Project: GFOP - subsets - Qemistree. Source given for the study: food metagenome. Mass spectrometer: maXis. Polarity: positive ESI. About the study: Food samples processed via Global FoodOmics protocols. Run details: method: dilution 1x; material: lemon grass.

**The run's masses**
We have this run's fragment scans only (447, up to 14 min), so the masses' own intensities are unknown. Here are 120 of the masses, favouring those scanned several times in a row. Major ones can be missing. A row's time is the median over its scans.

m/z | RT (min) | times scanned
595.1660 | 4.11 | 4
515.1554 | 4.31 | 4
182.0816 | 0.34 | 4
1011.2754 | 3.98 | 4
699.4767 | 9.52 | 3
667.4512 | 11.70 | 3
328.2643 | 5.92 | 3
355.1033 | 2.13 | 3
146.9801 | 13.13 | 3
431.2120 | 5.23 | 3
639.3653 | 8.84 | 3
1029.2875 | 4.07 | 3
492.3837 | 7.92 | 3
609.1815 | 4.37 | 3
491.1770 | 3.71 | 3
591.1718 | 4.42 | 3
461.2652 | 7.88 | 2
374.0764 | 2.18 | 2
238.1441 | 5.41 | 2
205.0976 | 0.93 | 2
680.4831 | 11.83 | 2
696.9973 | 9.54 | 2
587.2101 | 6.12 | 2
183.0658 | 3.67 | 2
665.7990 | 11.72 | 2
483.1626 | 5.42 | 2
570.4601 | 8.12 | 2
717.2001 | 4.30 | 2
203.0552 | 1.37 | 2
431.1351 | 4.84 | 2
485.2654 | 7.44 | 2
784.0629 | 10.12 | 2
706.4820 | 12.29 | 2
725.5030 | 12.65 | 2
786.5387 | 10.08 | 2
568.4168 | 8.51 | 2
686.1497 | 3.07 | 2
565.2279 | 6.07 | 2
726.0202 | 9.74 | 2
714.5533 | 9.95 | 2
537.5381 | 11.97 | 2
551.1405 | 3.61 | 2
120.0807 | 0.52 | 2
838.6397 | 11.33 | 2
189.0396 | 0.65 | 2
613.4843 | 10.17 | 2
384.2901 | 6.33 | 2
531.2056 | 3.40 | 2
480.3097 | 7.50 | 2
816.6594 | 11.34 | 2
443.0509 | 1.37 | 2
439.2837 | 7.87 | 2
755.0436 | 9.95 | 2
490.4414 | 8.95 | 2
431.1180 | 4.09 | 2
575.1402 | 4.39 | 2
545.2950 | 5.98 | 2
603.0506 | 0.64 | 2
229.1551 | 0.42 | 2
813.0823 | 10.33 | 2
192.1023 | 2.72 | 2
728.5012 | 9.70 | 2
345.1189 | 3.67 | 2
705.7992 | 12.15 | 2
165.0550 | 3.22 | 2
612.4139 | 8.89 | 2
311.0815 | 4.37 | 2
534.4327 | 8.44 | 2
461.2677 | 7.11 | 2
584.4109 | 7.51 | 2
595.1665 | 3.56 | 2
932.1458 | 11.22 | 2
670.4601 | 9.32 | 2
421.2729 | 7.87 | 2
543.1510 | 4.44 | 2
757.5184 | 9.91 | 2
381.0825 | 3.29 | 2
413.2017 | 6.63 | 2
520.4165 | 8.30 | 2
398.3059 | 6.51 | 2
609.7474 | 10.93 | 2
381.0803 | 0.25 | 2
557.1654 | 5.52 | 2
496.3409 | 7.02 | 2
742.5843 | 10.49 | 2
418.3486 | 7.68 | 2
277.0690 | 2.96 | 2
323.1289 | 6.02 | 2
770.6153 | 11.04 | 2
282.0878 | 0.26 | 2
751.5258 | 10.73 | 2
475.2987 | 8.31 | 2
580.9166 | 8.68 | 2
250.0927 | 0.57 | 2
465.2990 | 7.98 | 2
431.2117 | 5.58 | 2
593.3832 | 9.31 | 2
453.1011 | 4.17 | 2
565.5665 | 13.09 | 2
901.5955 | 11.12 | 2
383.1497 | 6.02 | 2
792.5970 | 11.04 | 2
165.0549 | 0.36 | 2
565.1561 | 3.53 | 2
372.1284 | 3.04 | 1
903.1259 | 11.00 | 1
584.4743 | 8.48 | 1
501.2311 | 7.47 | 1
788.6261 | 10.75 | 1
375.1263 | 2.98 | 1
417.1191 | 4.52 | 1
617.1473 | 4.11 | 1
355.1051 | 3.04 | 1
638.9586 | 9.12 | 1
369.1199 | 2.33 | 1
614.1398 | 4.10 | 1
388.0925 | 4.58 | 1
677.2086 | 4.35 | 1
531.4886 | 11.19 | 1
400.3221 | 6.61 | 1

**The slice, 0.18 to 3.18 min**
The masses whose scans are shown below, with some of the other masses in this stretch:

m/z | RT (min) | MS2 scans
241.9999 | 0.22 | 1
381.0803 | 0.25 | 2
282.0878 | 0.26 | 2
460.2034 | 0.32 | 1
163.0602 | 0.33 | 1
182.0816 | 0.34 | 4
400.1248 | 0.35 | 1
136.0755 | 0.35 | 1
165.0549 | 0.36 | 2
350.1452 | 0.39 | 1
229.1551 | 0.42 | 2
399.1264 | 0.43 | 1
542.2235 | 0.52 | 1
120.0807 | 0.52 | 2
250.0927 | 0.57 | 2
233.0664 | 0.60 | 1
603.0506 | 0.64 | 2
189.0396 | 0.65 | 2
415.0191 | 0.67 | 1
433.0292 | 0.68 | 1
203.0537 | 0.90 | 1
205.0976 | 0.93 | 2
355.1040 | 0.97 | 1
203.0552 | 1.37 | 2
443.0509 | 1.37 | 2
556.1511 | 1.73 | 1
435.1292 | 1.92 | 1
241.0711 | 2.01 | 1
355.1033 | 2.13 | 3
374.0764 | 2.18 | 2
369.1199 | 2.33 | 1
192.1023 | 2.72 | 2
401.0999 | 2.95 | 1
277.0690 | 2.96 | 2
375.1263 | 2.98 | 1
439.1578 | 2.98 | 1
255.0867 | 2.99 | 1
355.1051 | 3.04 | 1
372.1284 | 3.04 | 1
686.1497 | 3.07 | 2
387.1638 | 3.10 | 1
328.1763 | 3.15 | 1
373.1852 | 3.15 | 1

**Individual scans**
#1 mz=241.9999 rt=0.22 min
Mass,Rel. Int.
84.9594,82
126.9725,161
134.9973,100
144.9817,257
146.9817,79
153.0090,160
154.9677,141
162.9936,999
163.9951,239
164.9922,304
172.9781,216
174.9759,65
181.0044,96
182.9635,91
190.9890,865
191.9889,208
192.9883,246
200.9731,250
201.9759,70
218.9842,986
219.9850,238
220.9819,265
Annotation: Reads as inorganic or metal-containing ion.

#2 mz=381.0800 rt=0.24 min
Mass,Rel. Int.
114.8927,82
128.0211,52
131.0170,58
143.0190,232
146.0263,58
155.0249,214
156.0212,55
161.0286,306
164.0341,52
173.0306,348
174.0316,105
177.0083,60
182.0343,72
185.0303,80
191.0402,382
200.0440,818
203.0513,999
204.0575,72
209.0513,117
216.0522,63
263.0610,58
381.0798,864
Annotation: Composition C15H18NaO10+; not identified further. This scan alone may not settle the call.

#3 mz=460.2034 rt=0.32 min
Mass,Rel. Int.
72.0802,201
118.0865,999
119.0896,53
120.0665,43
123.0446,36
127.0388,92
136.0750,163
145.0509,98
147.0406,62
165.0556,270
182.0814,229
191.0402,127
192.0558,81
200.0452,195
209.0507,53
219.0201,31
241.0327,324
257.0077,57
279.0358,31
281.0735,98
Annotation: By mass alone: 145.0509 C7H5N4+, 127.0388 C6H7O3+, 118.0865 C5H12NO2+, 72.0802 C4H10N+.

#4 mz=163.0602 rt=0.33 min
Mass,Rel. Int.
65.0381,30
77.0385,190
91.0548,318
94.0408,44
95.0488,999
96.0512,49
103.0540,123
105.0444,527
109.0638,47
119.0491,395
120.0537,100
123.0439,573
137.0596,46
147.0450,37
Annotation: Tentative composition C6H11O5+. This scan alone may not settle the call. Some main peaks are unassigned, so the spectrum may be mixed.

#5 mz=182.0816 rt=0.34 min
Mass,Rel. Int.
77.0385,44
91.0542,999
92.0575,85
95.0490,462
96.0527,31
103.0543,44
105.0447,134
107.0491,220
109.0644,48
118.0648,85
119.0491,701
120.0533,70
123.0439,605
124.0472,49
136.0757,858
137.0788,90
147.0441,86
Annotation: Putatively Tyrosine (C9H11NO3, [M+H]+): NC(Cc1ccc(O)cc1)C(=O)O. (Organic acids and derivatives > Carboxylic acids and derivatives).
Annotated peaks: 77.0385 C6H5+ phenyl; 91.0542 C7H7+ benzyl/tropylium; 95.0490 C6H7O+ loss of C3H5NO2; 103.0543 C8H7+ loss of CH5NO3; 107.0491 C7H7O+ hydroxybenzyl; 109.0644 C7H9O+ loss of C2H3NO2; 118.0648 C8H8N+ loss of CH2O2 + H2O; 119.0491 C8H7O+ loss of CH5NO2; 123.0439 C7H7O2+ loss of C2H5NO; 136.0757 C8H10NO+ tyrosine immonium; 147.0441 C9H7O2+ loss of H2O + NH3

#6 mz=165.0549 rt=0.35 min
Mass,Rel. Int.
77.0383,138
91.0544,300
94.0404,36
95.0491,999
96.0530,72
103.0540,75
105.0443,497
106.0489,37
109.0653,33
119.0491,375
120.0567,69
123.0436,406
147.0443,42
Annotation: Appears at about the same time as scan 5, and together they fit one molecule, C9H11NO3, as [M+H]+ there and [M+H-NH3]+ here. The ion is then C9H9O3+.
Annotated peaks: 77.0383 C6H5+ loss of C3H4O3; 91.0544 C7H7+ loss of C2H2O3; 95.0491 C6H7O+ loss of C3H2O2; 103.0540 C8H7+ loss of CH2O3; 119.0491 C8H7O+ loss of CH2O2; 123.0436 C7H7O2+ loss of C2H2O; 147.0443 C9H7O2+ loss of H2O

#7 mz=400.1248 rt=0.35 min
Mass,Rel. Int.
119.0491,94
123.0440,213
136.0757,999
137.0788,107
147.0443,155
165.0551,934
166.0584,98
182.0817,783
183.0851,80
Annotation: C17H22NO10+; most likely C17H21NO10 as [M+H]+. No structure assigned. Class: Carboxylic acids and derivatives.
Ranked candidates for C17H21NO10 [M+H]+: CC(=O)NC(Cc1ccc(OC2OC(C(=O)O)C(O)C(O)C2O)cc1)C(=O)O (in silico) (0.13); none of these (0.87)
Annotated peaks: 119.0491 C8H7O+; 123.0440 C7H7O2+; 136.0757 C8H10NO+; 147.0443 C9H7O2+; 165.0551 C9H9O3+; 182.0817 C9H12NO3+

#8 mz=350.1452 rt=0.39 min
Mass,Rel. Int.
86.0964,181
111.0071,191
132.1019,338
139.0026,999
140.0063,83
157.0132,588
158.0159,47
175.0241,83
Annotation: Tentative composition C14H24NO9+.
Ranked candidates for C14H20O9 [M+NH4]+: CCCCOC(=O)C(O)(CC(=O)OC(C)=O)CC(=O)OC(C)=O (0.12); O=C(CC(O)(CC(=O)OCCC1CO1)C(=O)O)OCCC1CO1 (0.05); none of these (0.83)
Annotated peaks: 86.0964 C5H12N+; 111.0071 C5H3O3+; 132.1019 C6H14NO2+; 157.0132 C6H5O5+ loss of C8H19NO4; 175.0241 C6H7O6+ loss of C8H17NO3

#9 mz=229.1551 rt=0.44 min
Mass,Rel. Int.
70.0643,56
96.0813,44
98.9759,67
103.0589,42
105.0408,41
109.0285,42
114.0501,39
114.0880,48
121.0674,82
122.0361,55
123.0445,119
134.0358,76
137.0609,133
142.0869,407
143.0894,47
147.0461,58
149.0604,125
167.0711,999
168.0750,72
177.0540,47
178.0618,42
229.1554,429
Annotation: Composition C11H21N2O3+; not identified further. This scan alone may not settle the call. Some main peaks are unassigned, so the spectrum may be mixed.

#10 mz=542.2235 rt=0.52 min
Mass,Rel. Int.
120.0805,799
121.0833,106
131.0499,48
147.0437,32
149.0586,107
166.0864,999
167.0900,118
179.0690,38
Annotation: Tentative composition C25H36NO12+.
Annotated peaks: 120.0805 C8H10N+; 131.0499 C9H7O+; 166.0864 C9H12NO2+

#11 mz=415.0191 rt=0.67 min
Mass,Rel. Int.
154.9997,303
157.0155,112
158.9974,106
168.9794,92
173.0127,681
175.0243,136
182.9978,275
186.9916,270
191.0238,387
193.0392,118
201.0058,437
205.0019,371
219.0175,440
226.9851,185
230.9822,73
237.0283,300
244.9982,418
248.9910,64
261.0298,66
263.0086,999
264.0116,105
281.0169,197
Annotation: Reads as metal adduct ion.

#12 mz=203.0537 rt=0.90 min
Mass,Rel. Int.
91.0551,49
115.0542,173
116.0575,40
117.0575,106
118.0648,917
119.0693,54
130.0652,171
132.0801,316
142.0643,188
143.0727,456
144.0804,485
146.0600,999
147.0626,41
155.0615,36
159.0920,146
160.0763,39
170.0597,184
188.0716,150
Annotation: By mass alone: 132.0801 C9H10N+, 115.0542 C9H7+.

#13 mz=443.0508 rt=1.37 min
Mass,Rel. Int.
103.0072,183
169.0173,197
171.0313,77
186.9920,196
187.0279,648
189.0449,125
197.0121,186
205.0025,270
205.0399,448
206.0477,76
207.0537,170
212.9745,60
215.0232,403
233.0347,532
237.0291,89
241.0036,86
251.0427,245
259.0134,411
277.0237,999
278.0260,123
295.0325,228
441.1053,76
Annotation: Formula candidates: C15H15N4O10S+ 0.11.

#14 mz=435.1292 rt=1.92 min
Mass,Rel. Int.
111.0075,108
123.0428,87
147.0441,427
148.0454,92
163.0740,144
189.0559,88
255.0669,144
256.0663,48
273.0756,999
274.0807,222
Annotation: C21H23O10+; most likely C21H22O10 as [M+H]+. No structure assigned.
Annotated peaks: 111.0075 C5H3O3+; 147.0441 C9H7O2+; 273.0756 C15H13O5+ loss of C6H10O5

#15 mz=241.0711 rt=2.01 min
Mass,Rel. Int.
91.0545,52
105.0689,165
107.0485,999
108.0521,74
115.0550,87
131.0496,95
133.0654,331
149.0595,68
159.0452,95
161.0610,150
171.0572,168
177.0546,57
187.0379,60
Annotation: [M+H]+ of C11H12O6; best candidate, uncertain: Eucomic acid, O=C(O)CC(O)(Cc1ccc(O)cc1)C(=O)O. Class: Phenylpropanoic acids.
Ranked candidates for C11H12O6 [M+H]+: Eucomic acid, O=C(O)CC(O)(Cc1ccc(O)cc1)C(=O)O (0.61); 2-hydroxy-2-[2-(4-hydroxyphenyl)ethyl]propanedioic acid, O=C(O)C(O)(CCc1ccc(O)cc1)C(=O)O (0.04); O=C(O)C(Cc1ccc(O)c(CO)c1)C(=O)O (0.03); none of these (0.32)
Annotated peaks: 91.0545 C7H7+ loss of C4H6O6; 105.0689 C8H9+ loss of C3H4O6; 107.0485 C7H7O+ loss of C4H6O5; 115.0550 C9H7+ loss of C2H6O6; 131.0496 C9H7O+ loss of C2H6O5; 133.0654 C9H9O+ loss of C2H4O5; 149.0595 C9H9O2+ loss of C2H4O4; 177.0546 C10H9O3+ loss of CH2O2 + H2O

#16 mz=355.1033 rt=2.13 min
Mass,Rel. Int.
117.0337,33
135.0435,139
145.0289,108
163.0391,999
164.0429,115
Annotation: Level 2: Chlorogenic Acid | C16H18O9 | [M+H]+ | O=C(C=Cc1ccc(O)c(O)c1)OC1CC(O)(C(=O)O)CC(O)C1O The spectrum does not separate it from Cryptochlorogenic acid (O=C(C=Cc1ccc(O)c(O)c1)OC1C(O)CC(O)(C(=O)O)CC1O). Class: Organic oxygen compounds / Organooxygen compounds.
Annotated peaks: 117.0337 C8H5O+; 135.0435 C8H7O2+; 145.0289 C9H5O2+; 163.0391 C9H7O3+ loss of C7H12O6

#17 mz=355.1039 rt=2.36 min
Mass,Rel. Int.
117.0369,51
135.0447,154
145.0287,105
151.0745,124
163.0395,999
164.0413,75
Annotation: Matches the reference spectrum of Chlorogenic Acid. Formula C16H18O9, ion [M+H]+, structure O=C(C=Cc1ccc(O)c(O)c1)OC1CC(O)(C(=O)O)CC(O)C1O. Could also be Cryptochlorogenic acid (O=C(C=Cc1ccc(O)c(O)c1)OC1C(O)CC(O)(C(=O)O)CC1O). Compound class: Organic oxygen compounds > Organooxygen compounds.
Annotated peaks: 135.0447 C8H7O2+; 145.0287 C9H5O2+; 163.0395 C9H7O3+ loss of C7H12O6

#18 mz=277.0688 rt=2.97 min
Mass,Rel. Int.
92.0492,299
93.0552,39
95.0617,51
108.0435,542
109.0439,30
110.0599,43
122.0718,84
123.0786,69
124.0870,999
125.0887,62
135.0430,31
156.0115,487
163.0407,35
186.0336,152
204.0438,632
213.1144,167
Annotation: By mass alone: 124.0870 C6H10N3+, 92.0492 C6H6N+.

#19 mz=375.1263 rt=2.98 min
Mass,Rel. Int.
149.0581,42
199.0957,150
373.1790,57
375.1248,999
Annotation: C14H24NaO10+; most likely C14H24O10 as [M+Na]+. No structure assigned. This scan alone may not settle the call.
Annotated peaks: 149.0581 C7H10NaO2+; 199.0957 C10H15O4+ loss of C4H9NaO6; 375.1248 C14H24NaO10+ (precursor)

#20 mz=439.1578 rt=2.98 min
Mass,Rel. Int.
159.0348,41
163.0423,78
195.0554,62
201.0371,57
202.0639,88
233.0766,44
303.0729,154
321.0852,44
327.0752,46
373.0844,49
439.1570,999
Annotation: Tentative composition C19H28NaO10+. This scan alone may not settle the call.

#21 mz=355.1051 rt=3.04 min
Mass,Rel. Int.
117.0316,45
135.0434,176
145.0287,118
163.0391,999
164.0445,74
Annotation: C16H18O9, seen as [M+H]+. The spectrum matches Chlorogenic Acid, Oc1ccc(C=CC(=O)OC2CC(O)(C(=O)O)CC(O)C2O)cc1O (MSI level 2). Ambiguous: Cryptochlorogenic acid (O=C(C=Cc1ccc(O)c(O)c1)OC1C(O)CC(O)(C(=O)O)CC1O) fits too.
Annotated peaks: 135.0434 C8H7O2+; 145.0287 C9H5O2+; 163.0391 C9H7O3+ loss of C7H12O6

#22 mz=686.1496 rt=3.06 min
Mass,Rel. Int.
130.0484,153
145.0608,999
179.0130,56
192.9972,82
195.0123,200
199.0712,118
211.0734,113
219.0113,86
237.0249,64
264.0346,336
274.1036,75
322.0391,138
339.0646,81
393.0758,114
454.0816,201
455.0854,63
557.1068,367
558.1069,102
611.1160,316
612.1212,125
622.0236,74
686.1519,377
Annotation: Mass differences fit C2H5NO2 to 611.1160, C5H7NO3 to 557.1068. By mass alone: 145.0608 C5H9N2O3+.

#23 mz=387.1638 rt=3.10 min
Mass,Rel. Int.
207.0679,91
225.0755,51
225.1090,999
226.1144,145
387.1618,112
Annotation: Tentative composition C16H28NaO9+. Another ion of the same compound would help confirm this.
Annotated peaks: 225.1090 C10H18NaO4+ loss of C6H10O5; 387.1618 C16H28NaO9+ (precursor)

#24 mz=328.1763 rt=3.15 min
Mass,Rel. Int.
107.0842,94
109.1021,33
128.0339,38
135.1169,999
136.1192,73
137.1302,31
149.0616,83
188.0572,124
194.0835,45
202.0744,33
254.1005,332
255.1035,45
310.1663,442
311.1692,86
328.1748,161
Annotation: Tentative composition C16H26NO6+. Another ion of the same compound would help confirm this.
Annotated peaks: 135.1169 C10H15+ loss of C6H11NO6; 310.1663 C16H24NO5+ loss of H2O; 328.1748 C16H26NO6+ (precursor)

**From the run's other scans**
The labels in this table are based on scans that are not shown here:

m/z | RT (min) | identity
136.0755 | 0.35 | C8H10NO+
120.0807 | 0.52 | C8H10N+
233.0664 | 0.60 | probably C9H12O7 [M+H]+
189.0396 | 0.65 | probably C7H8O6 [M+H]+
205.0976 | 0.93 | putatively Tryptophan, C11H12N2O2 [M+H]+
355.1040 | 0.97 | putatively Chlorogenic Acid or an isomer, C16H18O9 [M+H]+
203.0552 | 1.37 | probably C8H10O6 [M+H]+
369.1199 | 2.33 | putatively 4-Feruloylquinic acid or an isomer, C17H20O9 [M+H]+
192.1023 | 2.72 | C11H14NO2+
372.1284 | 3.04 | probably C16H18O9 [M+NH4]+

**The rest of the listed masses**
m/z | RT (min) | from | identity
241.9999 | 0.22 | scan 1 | probably an inorganic or metal-containing ion
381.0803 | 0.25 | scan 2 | probably C15H18NaO10+
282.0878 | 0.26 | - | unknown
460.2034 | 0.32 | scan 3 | unknown
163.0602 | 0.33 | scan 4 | tentatively C6H11O5+ (the spectrum may be mixed)
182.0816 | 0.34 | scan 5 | putatively Tyrosine, C9H11NO3 [M+H]+
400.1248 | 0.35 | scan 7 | probably C17H21NO10 [M+H]+
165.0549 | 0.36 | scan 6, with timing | probably [M+H-NH3]+ of the molecule that gives 182.0816 (putatively Tyrosine)
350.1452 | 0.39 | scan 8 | tentatively C14H24NO9+
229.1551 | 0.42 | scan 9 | probably C11H21N2O3+ (the spectrum may be mixed)
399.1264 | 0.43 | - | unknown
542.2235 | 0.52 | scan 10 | tentatively C25H36NO12+
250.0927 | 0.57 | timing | probably [M+NH4]+ of the molecule that gives 233.0664 (C9H12O7)
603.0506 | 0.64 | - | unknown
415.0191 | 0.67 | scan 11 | probably a metal adduct ion
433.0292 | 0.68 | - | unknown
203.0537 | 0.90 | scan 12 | unknown
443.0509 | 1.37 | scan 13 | unknown
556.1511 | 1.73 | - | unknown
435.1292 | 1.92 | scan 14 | probably C21H22O10 [M+H]+
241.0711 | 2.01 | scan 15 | tentatively Eucomic acid, C11H12O6 [M+H]+
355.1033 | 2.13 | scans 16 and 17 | putatively Chlorogenic Acid or an isomer, C16H18O9 [M+H]+
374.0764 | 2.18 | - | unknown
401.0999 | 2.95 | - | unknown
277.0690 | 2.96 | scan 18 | unknown
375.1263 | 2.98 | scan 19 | probably C14H24O10 [M+Na]+
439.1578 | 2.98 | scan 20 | tentatively C19H28NaO10+
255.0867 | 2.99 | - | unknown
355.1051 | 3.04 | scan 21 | putatively Chlorogenic Acid or an isomer, C16H18O9 [M+H]+
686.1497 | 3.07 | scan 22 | unknown
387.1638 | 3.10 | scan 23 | tentatively C16H28NaO9+
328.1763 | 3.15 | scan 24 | tentatively C16H26NO6+
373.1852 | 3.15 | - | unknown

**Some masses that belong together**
- At 0.34 min, 2 masses probably come from one molecule, putatively Tyrosine (C9H11NO3): 182.0816 [M+H]+ and 165.0549 [M+H-NH3]+.
- At 0.60 min, 2 masses probably come from one molecule, C9H12O7: 233.0664 [M+H]+ and 250.0927 [M+NH4]+.